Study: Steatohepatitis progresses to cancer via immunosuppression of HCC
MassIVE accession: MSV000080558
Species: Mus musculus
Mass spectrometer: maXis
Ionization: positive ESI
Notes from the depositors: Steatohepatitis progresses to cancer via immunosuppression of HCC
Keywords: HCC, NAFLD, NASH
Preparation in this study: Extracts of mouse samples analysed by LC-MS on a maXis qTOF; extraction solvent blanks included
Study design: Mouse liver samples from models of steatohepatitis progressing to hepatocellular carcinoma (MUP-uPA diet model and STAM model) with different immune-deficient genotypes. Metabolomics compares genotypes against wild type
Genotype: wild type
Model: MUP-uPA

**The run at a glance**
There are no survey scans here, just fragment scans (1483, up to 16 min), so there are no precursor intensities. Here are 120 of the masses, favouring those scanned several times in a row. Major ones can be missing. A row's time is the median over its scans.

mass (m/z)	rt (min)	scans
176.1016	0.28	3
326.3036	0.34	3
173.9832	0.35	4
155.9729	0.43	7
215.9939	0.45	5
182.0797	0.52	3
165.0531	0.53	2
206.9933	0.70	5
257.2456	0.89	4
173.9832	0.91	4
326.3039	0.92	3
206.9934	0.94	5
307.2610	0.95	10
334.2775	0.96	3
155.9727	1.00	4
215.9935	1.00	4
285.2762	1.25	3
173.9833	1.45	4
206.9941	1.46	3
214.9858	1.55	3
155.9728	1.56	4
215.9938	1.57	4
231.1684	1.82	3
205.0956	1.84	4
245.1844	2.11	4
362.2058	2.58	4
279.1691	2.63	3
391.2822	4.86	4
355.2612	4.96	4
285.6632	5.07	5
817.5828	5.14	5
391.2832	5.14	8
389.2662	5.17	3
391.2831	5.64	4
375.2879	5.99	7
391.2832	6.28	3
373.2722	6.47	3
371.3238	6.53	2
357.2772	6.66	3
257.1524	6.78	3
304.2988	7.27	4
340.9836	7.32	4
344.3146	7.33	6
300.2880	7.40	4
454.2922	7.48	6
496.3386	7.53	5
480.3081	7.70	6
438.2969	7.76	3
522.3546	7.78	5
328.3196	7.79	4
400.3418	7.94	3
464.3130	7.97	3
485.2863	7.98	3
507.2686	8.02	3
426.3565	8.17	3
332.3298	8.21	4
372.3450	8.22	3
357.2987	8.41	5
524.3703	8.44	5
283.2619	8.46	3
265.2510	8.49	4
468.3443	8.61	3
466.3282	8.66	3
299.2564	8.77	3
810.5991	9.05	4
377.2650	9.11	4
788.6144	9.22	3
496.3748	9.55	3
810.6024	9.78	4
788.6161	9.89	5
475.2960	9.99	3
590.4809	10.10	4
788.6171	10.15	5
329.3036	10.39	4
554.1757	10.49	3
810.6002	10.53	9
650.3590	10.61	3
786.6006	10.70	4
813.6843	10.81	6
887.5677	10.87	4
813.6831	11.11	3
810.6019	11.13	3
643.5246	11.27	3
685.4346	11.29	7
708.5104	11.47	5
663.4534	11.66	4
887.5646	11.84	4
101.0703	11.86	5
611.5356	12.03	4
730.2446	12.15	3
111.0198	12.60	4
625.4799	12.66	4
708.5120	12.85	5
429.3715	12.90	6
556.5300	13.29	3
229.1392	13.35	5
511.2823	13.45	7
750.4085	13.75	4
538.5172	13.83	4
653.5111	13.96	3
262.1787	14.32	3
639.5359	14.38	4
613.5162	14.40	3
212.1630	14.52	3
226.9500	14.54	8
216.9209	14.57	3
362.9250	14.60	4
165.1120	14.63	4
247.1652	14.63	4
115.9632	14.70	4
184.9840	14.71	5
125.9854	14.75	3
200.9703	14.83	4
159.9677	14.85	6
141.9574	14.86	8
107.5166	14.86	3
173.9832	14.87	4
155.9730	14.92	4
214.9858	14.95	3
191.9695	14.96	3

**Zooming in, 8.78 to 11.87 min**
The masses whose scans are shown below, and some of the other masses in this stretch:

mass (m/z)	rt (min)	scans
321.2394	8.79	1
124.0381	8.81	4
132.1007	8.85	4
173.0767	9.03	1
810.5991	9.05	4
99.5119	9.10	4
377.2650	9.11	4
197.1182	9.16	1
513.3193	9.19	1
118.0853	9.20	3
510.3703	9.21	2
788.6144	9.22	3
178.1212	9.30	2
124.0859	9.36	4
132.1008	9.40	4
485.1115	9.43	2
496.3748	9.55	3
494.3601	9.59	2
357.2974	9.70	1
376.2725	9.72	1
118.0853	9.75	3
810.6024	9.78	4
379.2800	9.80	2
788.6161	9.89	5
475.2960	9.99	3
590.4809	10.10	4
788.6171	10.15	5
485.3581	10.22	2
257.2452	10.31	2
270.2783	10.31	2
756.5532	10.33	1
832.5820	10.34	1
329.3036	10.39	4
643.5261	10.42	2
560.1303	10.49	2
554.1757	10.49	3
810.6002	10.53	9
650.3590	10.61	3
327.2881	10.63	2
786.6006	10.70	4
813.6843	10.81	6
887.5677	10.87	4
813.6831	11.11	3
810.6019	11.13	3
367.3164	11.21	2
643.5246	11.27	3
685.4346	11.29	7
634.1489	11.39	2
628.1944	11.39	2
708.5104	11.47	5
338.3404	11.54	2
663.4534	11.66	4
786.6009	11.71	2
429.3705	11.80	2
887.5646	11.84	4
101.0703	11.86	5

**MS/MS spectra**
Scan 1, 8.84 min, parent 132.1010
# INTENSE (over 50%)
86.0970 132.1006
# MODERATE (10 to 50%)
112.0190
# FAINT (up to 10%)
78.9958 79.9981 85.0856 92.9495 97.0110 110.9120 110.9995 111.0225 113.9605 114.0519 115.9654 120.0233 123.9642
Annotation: Tentatively Leucine, CC(C)CC(N)C(=O)O or a related isomer (C6H13NO2, [M+H]+). A better scan would help confirm this.
Peaks:
m/z 86.0970 C5H12N+ (CH2O2 lost)
m/z 132.1006 C6H14NO2+ (precursor)

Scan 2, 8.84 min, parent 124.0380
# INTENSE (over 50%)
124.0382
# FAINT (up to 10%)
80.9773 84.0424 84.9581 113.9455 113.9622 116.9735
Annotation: Ion formula probably C6H6NO2+. A better scan would help confirm this.

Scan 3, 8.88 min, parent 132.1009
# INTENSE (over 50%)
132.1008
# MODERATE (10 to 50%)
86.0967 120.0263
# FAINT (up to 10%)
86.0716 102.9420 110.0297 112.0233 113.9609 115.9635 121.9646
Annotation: Ion C6H14NO2+, likely [M+H]+ of C6H13NO2; structure open.

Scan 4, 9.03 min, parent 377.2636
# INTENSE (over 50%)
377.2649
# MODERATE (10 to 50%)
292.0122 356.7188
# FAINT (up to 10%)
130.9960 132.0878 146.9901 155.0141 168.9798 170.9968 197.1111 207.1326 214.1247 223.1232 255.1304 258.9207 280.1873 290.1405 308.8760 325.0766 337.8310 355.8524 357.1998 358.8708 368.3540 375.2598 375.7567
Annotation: Ion formula C21H38NaO4+; adduct and structure open. This ion alone may not settle the call.

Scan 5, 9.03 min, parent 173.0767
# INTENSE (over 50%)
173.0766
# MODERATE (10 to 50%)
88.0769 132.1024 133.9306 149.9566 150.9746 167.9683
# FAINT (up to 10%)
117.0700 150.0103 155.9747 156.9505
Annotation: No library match. No confident formula. By mass alone: 88.0769 C4H10NO+.

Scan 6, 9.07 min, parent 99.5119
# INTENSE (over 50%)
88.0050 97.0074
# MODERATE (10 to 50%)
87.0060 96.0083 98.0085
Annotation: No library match. No confident formula.

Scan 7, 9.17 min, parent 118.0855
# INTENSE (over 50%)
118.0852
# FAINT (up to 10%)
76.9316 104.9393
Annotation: Ion formula probably C5H12NO2+. A better scan would help confirm this.

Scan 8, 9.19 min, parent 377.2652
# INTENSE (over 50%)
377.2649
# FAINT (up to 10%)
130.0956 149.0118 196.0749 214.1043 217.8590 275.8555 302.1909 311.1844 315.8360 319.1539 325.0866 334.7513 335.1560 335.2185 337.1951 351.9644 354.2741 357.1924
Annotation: Ion formula probably C23H37O4+. A better scan would help confirm this.

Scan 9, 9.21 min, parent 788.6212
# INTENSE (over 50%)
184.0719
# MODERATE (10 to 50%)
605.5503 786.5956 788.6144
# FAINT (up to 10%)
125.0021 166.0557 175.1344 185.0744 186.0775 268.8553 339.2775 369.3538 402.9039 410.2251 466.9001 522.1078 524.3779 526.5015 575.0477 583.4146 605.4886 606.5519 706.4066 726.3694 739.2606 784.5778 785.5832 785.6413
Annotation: Ion C44H87NO8P+, likely [M+H]+ of C44H86NO8P; structure open. Likely class: Glycerophospholipids.
Peaks:
m/z 184.0719 C5H15NO4P+
m/z 605.5503 C39H73O4+ (C5H14NO4P lost)
m/z 788.6144 C44H87NO8P+ (precursor)

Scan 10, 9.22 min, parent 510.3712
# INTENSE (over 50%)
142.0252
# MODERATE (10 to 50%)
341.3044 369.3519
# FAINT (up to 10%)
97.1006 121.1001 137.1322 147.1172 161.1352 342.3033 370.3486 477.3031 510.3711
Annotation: [M+H]+ of C29H52NO4P; probably CC(C)CCCC(C)C1CCC2C3CC=C4CC(OP(=O)(O)OCCN)CCC4(C)C3CCC12C or a near isomer.
Peaks:
m/z 142.0252 C2H9NO4P+
m/z 147.1172 C11H15+
m/z 369.3519 C27H45+ (C2H8NO4P lost)
m/z 370.3486 C26H44N+ (C3H9O4P lost)
m/z 510.3711 C29H53NO4P+ (precursor)
Candidates for C29H52NO4P [M+H]+, with the chance of each:
CC(C)CCCC(C)C1CCC2C3CC=C4CC(OP(=O)(O)OCCN)CCC4(C)C3CCC12C (34%)
other (66%)

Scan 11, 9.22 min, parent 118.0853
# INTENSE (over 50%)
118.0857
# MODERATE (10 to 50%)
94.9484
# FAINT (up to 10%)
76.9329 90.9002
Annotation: Ion formula probably C5H12NO2+.

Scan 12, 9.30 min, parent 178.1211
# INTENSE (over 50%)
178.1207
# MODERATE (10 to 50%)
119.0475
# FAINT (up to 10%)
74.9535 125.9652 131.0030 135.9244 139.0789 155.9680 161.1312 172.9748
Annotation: Ion formula probably C11H16NO+. A better scan would help confirm this.

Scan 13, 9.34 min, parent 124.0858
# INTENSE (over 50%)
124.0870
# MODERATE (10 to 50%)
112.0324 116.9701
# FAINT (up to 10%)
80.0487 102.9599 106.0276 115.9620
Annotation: Likely inorganic or metal-containing ion.

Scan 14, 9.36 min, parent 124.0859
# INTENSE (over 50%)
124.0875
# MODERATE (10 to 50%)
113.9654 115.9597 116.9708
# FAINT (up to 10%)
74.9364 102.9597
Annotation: Ion formula probably C6H10N3+. A better scan would help confirm this.

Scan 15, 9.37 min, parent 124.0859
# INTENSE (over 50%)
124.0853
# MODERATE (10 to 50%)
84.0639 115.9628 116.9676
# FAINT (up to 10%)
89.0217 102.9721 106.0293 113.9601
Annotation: Ion formula C6H10N3+; adduct and structure open. A better scan would help confirm this.

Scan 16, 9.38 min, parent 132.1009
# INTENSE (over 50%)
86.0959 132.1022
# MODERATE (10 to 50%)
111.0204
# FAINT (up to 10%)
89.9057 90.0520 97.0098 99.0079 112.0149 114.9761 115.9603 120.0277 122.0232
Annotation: Ion C6H14NO2+, likely [M+H]+ of C6H13NO2; structure open. A better scan would help confirm this.
Peaks:
m/z 86.0959 C5H12N+ (CH2O2 lost)
m/z 132.1022 C6H14NO2+ (precursor)
Candidates for C6H13NO2 [M+H]+, with the chance of each:
Leucine, CC(C)CC(N)C(=O)O (42%)
Isoleucine, CCC(C)C(N)C(=O)O (8%)
other (50%)

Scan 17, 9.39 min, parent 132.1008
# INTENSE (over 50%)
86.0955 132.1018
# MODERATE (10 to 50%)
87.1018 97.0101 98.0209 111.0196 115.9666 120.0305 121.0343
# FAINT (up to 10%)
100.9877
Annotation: Ion C6H14NO2+, likely [M+H]+ of C6H13NO2; structure open.

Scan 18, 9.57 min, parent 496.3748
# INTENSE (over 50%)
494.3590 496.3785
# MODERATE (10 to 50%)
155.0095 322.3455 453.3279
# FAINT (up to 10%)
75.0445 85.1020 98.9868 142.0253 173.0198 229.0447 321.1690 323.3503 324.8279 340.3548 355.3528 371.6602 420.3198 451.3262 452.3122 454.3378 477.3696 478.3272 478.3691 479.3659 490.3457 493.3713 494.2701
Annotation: Ion formula C25H55NO6P+; adduct and structure open.

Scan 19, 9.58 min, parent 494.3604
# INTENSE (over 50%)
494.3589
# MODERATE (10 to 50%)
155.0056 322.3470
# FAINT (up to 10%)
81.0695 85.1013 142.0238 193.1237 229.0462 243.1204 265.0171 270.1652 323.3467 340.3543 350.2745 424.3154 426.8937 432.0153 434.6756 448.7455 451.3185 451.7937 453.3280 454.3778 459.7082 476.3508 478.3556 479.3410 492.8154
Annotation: Ion formula C25H53NO6P+; adduct and structure open. A better scan would help confirm this.

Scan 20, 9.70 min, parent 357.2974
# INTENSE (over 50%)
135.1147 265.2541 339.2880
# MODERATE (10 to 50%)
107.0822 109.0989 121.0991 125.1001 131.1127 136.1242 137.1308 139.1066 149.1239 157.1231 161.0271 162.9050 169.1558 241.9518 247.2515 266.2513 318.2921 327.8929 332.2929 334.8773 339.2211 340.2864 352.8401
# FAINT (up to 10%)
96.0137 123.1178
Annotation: Ion formula probably C21H41O4+. Some main peaks are unassigned, so the spectrum may be mixed.

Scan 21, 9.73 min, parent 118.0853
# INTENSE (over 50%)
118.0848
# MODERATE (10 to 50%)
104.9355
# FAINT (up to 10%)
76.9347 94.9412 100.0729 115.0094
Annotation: Ion formula C5H12NO2+; adduct and structure open. A better scan would help confirm this.

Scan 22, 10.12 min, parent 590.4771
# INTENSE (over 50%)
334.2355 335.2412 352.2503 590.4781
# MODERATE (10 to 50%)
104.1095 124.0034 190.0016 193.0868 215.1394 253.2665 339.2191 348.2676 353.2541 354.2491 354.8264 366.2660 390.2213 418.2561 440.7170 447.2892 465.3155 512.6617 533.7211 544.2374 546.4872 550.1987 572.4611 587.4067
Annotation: Ion formula probably C36H64NO5+.

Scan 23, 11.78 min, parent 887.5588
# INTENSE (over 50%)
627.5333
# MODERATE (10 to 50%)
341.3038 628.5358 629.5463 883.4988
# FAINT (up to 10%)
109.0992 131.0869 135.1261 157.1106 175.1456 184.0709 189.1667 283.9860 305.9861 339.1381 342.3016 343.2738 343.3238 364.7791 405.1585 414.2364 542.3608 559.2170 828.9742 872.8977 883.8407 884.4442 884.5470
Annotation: Likely the lipid PI 38:4 (C47H83O13P, [M+H]+).
Peaks:
m/z 131.0869 C10H11+
m/z 341.3038 C21H41O3+
m/z 343.3238 C21H43O3+
m/z 627.5333 C41H71O4+

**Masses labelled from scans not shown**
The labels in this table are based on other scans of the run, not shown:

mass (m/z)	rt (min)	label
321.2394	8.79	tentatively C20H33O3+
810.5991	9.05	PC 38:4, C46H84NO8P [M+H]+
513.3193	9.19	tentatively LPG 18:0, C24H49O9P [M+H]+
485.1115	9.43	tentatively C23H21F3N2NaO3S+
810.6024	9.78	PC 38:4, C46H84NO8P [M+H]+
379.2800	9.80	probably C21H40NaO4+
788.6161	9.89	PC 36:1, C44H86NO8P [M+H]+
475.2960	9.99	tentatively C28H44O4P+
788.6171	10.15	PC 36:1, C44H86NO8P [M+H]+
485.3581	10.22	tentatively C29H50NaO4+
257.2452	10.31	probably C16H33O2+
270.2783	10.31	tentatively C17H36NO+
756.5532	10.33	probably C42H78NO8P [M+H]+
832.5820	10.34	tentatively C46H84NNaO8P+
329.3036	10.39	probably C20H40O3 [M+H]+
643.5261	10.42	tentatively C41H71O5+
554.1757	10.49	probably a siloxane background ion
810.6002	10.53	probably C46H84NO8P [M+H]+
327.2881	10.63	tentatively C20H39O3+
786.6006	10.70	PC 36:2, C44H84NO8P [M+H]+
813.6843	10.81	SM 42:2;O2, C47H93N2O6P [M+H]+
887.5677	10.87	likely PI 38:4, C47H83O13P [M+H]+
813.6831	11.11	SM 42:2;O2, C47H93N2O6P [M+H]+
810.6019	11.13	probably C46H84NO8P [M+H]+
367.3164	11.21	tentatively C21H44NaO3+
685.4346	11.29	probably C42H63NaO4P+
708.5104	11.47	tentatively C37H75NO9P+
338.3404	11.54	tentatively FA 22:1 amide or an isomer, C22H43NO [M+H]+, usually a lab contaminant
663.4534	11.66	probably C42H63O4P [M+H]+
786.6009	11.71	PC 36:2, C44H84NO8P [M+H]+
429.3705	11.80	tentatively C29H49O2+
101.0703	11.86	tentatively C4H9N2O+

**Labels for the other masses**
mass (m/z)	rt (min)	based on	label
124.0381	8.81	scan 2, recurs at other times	tentatively C6H6NO2+ (perhaps background, or a peak's tail)
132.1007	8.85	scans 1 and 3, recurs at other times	tentatively Leucine or an isomer, C6H13NO2 [M+H]+ (perhaps background, or a peak's tail)
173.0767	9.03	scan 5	not assigned
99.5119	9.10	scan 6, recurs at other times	not assigned (perhaps background, or a peak's tail)
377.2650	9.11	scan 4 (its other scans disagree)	probably C21H38NaO4+
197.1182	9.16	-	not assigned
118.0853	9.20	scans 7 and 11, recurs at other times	tentatively C5H12NO2+ (perhaps background, or a peak's tail)
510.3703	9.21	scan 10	likely CC(C)CCCC(C)C1CCC2C3CC=C4CC(OP(=O)(O)OCCN)CCC4(C)C3CCC12C or an isomer, C29H52NO4P [M+H]+
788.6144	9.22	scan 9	probably C44H86NO8P [M+H]+
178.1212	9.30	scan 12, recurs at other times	tentatively C11H16NO+ (perhaps background, or a peak's tail)
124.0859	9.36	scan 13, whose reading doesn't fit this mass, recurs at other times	not assigned (perhaps background, or a peak's tail)
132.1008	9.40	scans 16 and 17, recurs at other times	probably C6H13NO2 [M+H]+ (perhaps background, or a peak's tail)
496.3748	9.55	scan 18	probably C25H55NO6P+
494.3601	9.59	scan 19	probably C25H53NO6P+
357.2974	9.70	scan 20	tentatively C21H41O4+ (the spectrum may be mixed)
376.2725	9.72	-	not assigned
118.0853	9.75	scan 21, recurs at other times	probably C5H12NO2+ (perhaps background, or a peak's tail)
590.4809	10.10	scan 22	tentatively C36H64NO5+
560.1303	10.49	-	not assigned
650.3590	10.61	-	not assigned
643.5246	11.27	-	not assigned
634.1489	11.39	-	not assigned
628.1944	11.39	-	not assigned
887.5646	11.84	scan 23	likely PI 38:4, C47H83O13P [M+H]+